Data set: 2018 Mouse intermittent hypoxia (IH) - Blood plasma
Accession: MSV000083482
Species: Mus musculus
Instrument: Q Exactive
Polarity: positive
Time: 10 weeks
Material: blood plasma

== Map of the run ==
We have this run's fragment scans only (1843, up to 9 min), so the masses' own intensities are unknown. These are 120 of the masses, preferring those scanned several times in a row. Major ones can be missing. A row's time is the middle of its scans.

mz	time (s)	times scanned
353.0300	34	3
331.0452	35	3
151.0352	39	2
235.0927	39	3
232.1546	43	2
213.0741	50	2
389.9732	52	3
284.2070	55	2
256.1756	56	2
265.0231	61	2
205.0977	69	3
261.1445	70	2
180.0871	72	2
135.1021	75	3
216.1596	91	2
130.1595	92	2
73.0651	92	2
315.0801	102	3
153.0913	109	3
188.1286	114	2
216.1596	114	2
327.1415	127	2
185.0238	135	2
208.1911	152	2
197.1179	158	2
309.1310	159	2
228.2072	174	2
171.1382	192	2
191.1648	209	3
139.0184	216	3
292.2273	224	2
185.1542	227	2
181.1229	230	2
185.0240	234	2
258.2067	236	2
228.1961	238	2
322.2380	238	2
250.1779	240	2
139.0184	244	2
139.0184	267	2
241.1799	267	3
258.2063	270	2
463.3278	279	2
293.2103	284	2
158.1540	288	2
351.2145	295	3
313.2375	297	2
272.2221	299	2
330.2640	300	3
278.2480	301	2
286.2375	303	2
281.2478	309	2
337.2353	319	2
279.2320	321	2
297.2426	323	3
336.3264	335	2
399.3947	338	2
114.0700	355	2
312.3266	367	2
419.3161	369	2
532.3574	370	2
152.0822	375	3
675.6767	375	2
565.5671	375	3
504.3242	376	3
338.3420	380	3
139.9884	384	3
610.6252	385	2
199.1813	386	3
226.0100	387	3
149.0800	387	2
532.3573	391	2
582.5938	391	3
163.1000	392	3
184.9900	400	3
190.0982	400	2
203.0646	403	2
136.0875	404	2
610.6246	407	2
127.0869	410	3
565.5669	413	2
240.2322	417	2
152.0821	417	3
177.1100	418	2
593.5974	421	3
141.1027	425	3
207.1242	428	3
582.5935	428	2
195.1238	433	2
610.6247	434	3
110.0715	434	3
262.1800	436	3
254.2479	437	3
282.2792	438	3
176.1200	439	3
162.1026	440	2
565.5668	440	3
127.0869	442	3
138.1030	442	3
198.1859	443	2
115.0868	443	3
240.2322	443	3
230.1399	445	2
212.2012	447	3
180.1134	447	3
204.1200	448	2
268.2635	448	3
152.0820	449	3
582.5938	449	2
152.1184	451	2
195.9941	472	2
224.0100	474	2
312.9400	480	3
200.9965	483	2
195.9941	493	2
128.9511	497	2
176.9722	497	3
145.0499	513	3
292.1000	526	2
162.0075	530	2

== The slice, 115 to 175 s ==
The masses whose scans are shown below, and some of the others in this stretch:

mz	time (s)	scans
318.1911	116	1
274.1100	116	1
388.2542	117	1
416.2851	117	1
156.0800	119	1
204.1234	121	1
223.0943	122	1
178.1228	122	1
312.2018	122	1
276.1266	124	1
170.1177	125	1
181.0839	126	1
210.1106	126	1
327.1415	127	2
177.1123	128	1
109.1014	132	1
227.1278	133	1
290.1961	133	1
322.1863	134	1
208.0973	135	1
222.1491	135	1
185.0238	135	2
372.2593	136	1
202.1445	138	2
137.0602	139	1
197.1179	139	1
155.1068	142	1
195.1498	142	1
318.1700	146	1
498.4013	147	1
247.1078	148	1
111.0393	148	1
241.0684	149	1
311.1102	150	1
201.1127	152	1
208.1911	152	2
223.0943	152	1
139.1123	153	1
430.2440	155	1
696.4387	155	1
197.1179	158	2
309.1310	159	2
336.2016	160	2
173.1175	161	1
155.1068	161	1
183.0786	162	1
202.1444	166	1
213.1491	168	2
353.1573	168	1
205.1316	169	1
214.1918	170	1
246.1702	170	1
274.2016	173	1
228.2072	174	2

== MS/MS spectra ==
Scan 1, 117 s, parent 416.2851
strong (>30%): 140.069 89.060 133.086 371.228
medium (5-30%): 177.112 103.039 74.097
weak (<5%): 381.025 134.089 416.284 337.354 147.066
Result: Losses from the precursor: C2H7N to 371.228. Fragments with one fitting formula: 133.086 C6H13O3+, 103.039 C4H7O3+, 89.060 C4H9O2+, 74.097 C4H12N+.

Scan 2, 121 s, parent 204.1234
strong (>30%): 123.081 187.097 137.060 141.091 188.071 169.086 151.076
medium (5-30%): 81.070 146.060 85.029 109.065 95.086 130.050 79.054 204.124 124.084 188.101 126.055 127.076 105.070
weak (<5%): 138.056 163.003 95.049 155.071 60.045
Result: Ion formula C9H18NO4+; adduct and structure open.
Peaks:
- 79.054 C6H7+
- 81.070 C6H9+ loss of C3H9NO4
- 85.029 C4H5O2+ loss of C5H13NO2
- 95.049 C6H7O+
- 95.086 C7H11+ loss of C2H7NO4
- 105.070 C8H9+
- 109.065 C7H9O+
- 123.081 C8H11O+
- 127.076 C7H11O2+ loss of C2H7NO2
- 137.060 C8H9O2+
- 141.091 C8H13O2+ loss of CH5NO2
- 151.076 C9H11O2+ loss of 2 H2O + NH3
- 155.071 C8H11O3+
- 169.086 C9H13O3+ loss of H2O + NH3
- 187.097 C9H15O4+ loss of NH3
- 204.124 C9H18NO4+ (precursor)

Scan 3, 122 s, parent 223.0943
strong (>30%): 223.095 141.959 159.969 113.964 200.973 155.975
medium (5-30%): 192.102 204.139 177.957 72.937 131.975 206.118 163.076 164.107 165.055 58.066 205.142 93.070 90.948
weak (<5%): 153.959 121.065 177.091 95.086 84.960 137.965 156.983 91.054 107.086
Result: Ion formula C10H16NaO4+; adduct and structure open. This ion alone may not settle the call. Some main peaks are unassigned, so the spectrum may be mixed.

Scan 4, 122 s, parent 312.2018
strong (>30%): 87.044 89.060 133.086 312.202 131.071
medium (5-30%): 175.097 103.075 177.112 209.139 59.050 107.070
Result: C13H30NO7+; most likely C13H26O7 as [M+NH4]+. No structure assigned.
Peaks:
- 59.050 C3H7O+
- 87.044 C4H7O2+
- 89.060 C4H9O2+
- 103.075 C5H11O2+
- 107.070 C4H11O3+
- 131.071 C6H11O3+
- 133.086 C6H13O3+ loss of C7H17NO4
- 177.112 C8H17O4+ loss of C5H13NO3
- 209.139 C9H21O5+ loss of C4H9NO2
- 312.202 C13H30NO7+ (precursor)
Chance of each structure for C13H26O7 [M+NH4]+:
- COCCOCCOCCOCCOCCC(=O)OC, p=0.29
- OCCOCCOCCOCCOCCOCC1CO1, p=0.04
- COCCOCCOCCOCCOCCOCC=O, p=0.04
- other, p=0.63

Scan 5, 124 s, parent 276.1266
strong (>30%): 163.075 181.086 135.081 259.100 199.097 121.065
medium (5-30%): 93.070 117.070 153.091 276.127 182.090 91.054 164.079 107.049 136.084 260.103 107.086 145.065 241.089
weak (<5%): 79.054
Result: C12H22NO4S+; most likely C12H18O4S as [M+NH4]+. No structure assigned.
Peaks:
- 79.054 C6H7+ loss of C6H15NO4S
- 91.054 C7H7+
- 93.070 C7H9+ loss of C5H13NO4S
- 107.049 C7H7O+
- 107.086 C8H11+ loss of C4H11NO4S
- 117.070 C9H9+
- 121.065 C8H9O+
- 135.081 C9H11O+
- 145.065 C10H9O+
- 153.091 C9H13O2+ loss of C3H9NO2S
- 163.075 C10H11O2+
- 181.086 C10H13O3+
- 199.097 C10H15O4+ loss of C2H7NS
- 241.089 C12H17O3S+ loss of H2O + NH3
- 259.100 C12H19O4S+ loss of NH3
- 276.127 C12H22NO4S+ (precursor)

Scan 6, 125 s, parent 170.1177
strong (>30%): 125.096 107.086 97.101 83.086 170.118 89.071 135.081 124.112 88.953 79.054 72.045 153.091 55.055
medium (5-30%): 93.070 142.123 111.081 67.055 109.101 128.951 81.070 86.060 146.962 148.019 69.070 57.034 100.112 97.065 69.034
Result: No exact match. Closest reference: Azelaic acid, O=C(O)CCCCCCCC(=O)O ([M+H-H2O]+ 171.1016), shifted by -0.9840 (+HN -O). 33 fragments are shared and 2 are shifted. That gives C9H16NO2+. Likely change: O replaced by NH (such as acid to amide). The link is tentative.
Peaks:
- 55.055 C4H7+ loss of C5H9NO2
- 57.034 C3H5O+ loss of C6H11NO
- 67.055 C5H7+ loss of C4H9NO2
- 69.034 C4H5O+ loss of C5H11NO
- 69.070 C5H9+ loss of C4H7NO2
- 72.045 C3H6NO+ loss of C6H10O
- 79.054 C6H7+ loss of C3H9NO2
- 81.070 C6H9+ loss of C3H7NO2
- 83.086 C6H11+ loss of C3H5NO2
- 93.070 C7H9+ loss of C2H7NO2
- 97.101 C7H13+ loss of C2H3NO2
- 100.112 C6H14N+ loss of C3H2O2
- 107.086 C8H11+ loss of CH5NO2
- 111.081 C7H11O+ loss of C2H5NO
- 124.112 C8H14N+ loss of CH2O2
- 125.096 C8H13O+ loss of CH3NO
- 135.081 C9H11O+ loss of H2O + NH3
- 153.091 C9H13O2+ loss of NH3
- 170.118 C9H16NO2+ (precursor)

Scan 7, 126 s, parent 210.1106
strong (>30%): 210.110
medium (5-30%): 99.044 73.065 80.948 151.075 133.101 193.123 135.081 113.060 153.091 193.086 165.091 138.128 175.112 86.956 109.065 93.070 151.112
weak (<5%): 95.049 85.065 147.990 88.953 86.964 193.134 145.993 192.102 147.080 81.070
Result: Best ion formula, uncertain: C9H17NNaO3+. This ion alone may not settle the call.
Peaks:
- 73.065 C4H9O+ loss of C5H8NNaO2
- 81.070 C6H9+ loss of C3H8NNaO3
- 85.065 C5H9O+ loss of C4H8NNaO2
- 93.070 C7H9+
- 95.049 C6H7O+
- 99.044 C5H7O2+ loss of C4H10NNaO
- 109.065 C7H9O+
- 113.060 C6H9O2+ loss of C3H8NNaO
- 135.081 C9H11O+
- 151.075 C9H11O2+
- 153.091 C9H13O2+
- 210.110 C9H17NNaO3+ (precursor)

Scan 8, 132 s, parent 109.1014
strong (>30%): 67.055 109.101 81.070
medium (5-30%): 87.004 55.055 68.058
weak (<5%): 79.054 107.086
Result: Ion formula C8H13+; adduct and structure open.
Peaks:
- 55.055 C4H7+ loss of C4H6
- 67.055 C5H7+ loss of C3H6
- 79.054 C6H7+ loss of C2H6
- 81.070 C6H9+ loss of C2H4
- 109.101 C8H13+ (precursor)

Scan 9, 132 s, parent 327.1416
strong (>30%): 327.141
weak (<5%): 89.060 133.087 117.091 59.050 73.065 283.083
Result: C14H24NaO7+; most likely C14H24O7 as [M+Na]+. No structure assigned. This ion alone may not settle the call.
Peaks:
- 59.050 C3H7O+
- 73.065 C4H9O+
- 89.060 C4H9O2+
- 117.091 C6H13O2+
- 133.087 C6H13O3+ loss of C8H11NaO4
- 327.141 C14H24NaO7+ (precursor)

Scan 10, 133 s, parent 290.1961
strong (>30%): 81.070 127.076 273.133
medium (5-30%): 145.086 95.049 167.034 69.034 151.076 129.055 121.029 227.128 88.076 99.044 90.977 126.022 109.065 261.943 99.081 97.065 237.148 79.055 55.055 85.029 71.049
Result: C14H28NO5+; most likely C14H24O5 as [M+NH4]+. No structure assigned. Class: Carboxylic acids and derivatives.
Peaks:
- 55.055 C4H7+
- 69.034 C4H5O+
- 71.049 C4H7O+
- 79.055 C6H7+
- 81.070 C6H9+
- 85.029 C4H5O2+
- 95.049 C6H7O+
- 97.065 C6H9O+ loss of C8H19NO4
- 99.044 C5H7O2+ loss of C9H21NO3
- 99.081 C6H11O+ loss of C8H17NO4
- 109.065 C7H9O+
- 121.029 C7H5O2+
- 127.076 C7H11O2+ loss of C7H17NO3
- 129.055 C6H9O3+ loss of C8H19NO2
- 145.086 C7H13O3+ loss of C7H15NO2
- 151.076 C9H11O2+
- 227.128 C12H19O4+
- 237.148 C14H21O3+ loss of 2 H2O + NH3

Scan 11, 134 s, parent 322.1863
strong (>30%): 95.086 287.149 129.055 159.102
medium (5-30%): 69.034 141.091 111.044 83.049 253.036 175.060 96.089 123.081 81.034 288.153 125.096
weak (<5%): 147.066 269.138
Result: C14H28NO7+; most likely C14H24O7 as [M+NH4]+. No structure assigned.
Peaks:
- 69.034 C4H5O+
- 81.034 C5H5O+
- 83.049 C5H7O+
- 95.086 C7H11+
- 111.044 C6H7O2+
- 123.081 C8H11O+
- 125.096 C8H13O+ loss of C6H15NO6
- 129.055 C6H9O3+ loss of C8H19NO4
- 141.091 C8H13O2+ loss of C6H15NO5
- 147.066 C6H11O4+ loss of C8H17NO3
- 159.102 C8H15O3+ loss of C6H13NO4
- 175.060 C7H11O5+ loss of C7H17NO2
- 269.138 C14H21O5+ loss of 2 H2O + NH3
- 287.149 C14H23O6+ loss of H2O + NH3

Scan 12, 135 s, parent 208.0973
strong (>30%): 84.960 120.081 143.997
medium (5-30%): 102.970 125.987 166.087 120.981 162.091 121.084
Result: Best structure, with high confidence: N-acetylphenylalanine, CC(=O)NC(Cc1ccccc1)C(=O)O (C11H13NO3, [M+H]+). Some main peaks are unassigned, so the spectrum may be mixed.

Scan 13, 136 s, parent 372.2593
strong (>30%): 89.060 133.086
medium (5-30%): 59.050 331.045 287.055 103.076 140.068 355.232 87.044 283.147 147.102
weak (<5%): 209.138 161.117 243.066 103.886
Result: C16H38NO8+; most likely C16H34O8 as [M+NH4]+. No structure assigned. Class: Organooxygen compounds.
Peaks:
- 59.050 C3H7O+
- 87.044 C4H7O2+
- 89.060 C4H9O2+
- 103.076 C5H11O2+
- 133.086 C6H13O3+
- 147.102 C7H15O3+
- 161.117 C8H17O3+
- 209.138 C9H21O5+ loss of C7H17NO3
- 355.232 C16H35O8+ loss of NH3
Chance of each structure for C16H34O8 [M+NH4]+:
- COCCOCCOCCOCCOCCOCCOCCOC, p=0.08
- CC(O)COC(C)COCCOCCOCCOCCOCCO (in silico), p=0.06
- OCCCOCCOCCOCCOCCOCCOCCCO, p=0.04
- other, p=0.82

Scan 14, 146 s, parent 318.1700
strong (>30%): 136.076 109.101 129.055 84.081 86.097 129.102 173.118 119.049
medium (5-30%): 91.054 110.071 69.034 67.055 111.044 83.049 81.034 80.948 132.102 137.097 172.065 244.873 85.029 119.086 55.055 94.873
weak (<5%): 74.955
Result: Best ion formula, uncertain: C18H24NO4+.
Peaks:
- 55.055 C4H7+
- 67.055 C5H7+
- 69.034 C4H5O+
- 81.034 C5H5O+
- 83.049 C5H7O+
- 84.081 C5H10N+
- 85.029 C4H5O2+
- 86.097 C5H12N+
- 91.054 C7H7+
- 109.101 C8H13+
- 111.044 C6H7O2+
- 119.049 C8H7O+ loss of C10H17NO3
- 119.086 C9H11+ loss of C9H13NO4
- 129.055 C6H9O3+ loss of C12H15NO
- 132.102 C6H14NO2+ loss of C12H10O2
- 136.076 C8H10NO+ loss of C10H14O3
- 137.097 C9H13O+ loss of C9H11NO3
- 173.118 C9H17O3+ loss of C9H7NO

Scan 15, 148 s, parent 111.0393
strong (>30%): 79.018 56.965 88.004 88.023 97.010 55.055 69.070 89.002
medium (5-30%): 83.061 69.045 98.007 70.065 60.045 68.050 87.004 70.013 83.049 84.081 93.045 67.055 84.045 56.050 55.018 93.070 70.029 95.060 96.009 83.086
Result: Fragments with one fitting formula: 60.045 C2H6NO+.

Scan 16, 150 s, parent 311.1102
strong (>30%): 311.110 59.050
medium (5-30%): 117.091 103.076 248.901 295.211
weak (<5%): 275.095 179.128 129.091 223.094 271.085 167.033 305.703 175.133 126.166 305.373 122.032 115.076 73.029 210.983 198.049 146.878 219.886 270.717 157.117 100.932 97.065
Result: Fragments with one fitting formula: 129.091 C7H13O2+, 117.091 C6H13O2+, 103.076 C5H11O2+, 59.050 C3H7O+.

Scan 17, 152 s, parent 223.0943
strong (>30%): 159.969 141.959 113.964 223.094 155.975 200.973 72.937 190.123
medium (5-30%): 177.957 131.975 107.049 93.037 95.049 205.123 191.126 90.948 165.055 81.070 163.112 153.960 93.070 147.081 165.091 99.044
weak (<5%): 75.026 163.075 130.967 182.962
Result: Best ion formula, uncertain: C10H16NaO4+. This ion alone may not settle the call. Some main peaks are unassigned, so the spectrum may be mixed.

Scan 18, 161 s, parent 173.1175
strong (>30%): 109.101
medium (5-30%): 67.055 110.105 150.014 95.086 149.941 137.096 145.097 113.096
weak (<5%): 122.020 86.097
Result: C9H17O3+; most likely C9H16O3 as [M+H]+. No structure assigned.
Peaks:
- 67.055 C5H7+ loss of C4H10O3
- 95.086 C7H11+ loss of C2H6O3
- 109.101 C8H13+ loss of CH2O2 + H2O
- 113.096 C7H13O+ loss of C2H4O2
- 137.096 C9H13O+ loss of 2 H2O

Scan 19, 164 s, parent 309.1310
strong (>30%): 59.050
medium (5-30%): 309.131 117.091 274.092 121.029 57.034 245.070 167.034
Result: C14H22NaO6+; most likely C14H22O6 as [M+Na]+. No structure assigned. This ion alone may not settle the call.
Peaks:
- 57.034 C3H5O+
- 59.050 C3H7O+
- 117.091 C6H13O2+ loss of C8H9NaO4
- 121.029 C7H5O2+
- 167.034 C8H7O4+
- 309.131 C14H22NaO6+ (precursor)

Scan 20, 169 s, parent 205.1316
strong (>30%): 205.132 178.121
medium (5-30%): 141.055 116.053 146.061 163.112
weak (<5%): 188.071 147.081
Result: Ion formula C10H18N2NaO+; adduct and structure open. This scan alone may not settle the call.
Peaks:
- 178.121 C9H17NNaO+ loss of HCN
- 205.132 C10H18N2NaO+ (precursor)

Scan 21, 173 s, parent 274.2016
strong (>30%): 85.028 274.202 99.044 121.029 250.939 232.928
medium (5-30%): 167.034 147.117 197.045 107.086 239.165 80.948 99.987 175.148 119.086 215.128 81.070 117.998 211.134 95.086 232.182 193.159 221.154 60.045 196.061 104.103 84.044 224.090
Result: Best ion formula, uncertain: C14H28NO4+.
Peaks:
- 60.045 C2H6NO+
- 81.070 C6H9+ loss of C8H19NO4
- 84.044 C4H6NO+ loss of C10H22O3
- 85.028 C4H5O2+ loss of C10H23NO2
- 95.086 C7H11+ loss of C7H17NO4
- 99.044 C5H7O2+ loss of C9H21NO2
- 107.086 C8H11+
- 119.086 C9H11+
- 121.029 C7H5O2+
- 147.117 C11H15+
- 175.148 C13H19+
- 193.159 C13H21O+
- 211.134 C12H19O3+
- 215.128 C11H19O4+ loss of C3H9N
- 221.154 C14H21O2+ loss of 2 H2O + NH3
- 239.165 C14H23O3+ loss of H2O + NH3
- 274.202 C14H28NO4+ (precursor)

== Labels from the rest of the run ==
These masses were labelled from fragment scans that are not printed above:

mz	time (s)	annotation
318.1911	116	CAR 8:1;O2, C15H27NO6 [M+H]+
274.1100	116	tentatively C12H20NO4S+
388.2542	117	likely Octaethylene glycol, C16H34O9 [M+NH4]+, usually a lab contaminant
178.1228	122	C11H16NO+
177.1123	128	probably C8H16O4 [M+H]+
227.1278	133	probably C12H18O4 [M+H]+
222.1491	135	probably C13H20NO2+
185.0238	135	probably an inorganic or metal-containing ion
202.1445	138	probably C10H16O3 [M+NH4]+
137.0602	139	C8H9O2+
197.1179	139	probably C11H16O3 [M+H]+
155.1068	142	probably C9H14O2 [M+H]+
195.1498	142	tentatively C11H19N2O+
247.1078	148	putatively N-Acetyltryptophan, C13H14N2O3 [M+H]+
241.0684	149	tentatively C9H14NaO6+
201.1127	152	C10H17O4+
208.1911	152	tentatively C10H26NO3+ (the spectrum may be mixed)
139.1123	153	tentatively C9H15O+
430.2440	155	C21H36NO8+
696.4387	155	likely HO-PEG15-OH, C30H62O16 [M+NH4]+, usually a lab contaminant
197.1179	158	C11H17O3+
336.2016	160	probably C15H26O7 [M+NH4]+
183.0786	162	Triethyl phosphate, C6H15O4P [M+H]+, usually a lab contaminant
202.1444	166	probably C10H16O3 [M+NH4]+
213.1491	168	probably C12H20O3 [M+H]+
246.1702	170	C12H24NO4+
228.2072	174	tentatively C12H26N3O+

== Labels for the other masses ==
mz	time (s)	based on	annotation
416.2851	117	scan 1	no label
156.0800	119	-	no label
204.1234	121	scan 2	C9H18NO4+
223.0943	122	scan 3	probably C10H16NaO4+ (the spectrum may be mixed)
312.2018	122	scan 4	probably C13H26O7 [M+NH4]+
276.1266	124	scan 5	probably C12H18O4S [M+NH4]+
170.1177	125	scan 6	C9H16NO2+
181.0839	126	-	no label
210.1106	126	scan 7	tentatively C9H17NNaO3+
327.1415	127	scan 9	probably C14H24O7 [M+Na]+
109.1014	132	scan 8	C8H13+
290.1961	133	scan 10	probably C14H24O5 [M+NH4]+
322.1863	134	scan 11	probably C14H24O7 [M+NH4]+
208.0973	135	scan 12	likely N-acetylphenylalanine, C11H13NO3 [M+H]+ (the spectrum may be mixed)
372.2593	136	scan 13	probably C16H34O8 [M+NH4]+
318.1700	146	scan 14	tentatively C18H24NO4+
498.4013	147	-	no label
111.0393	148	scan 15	no label
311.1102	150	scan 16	no label
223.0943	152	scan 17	tentatively C10H16NaO4+ (the spectrum may be mixed)
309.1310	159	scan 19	probably C14H22O6 [M+Na]+
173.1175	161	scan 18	probably C9H16O3 [M+H]+
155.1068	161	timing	probably [M+H-H2O]+ of the molecule that gives 173.1175 (C9H16O3)
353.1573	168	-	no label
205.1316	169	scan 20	probably C10H18N2NaO+
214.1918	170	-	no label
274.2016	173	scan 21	tentatively C14H28NO4+

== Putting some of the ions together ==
- At 161 s, 2 masses probably come from one molecule, C9H16O3: 173.1175 [M+H]+ and 155.1068 [M+H-H2O]+.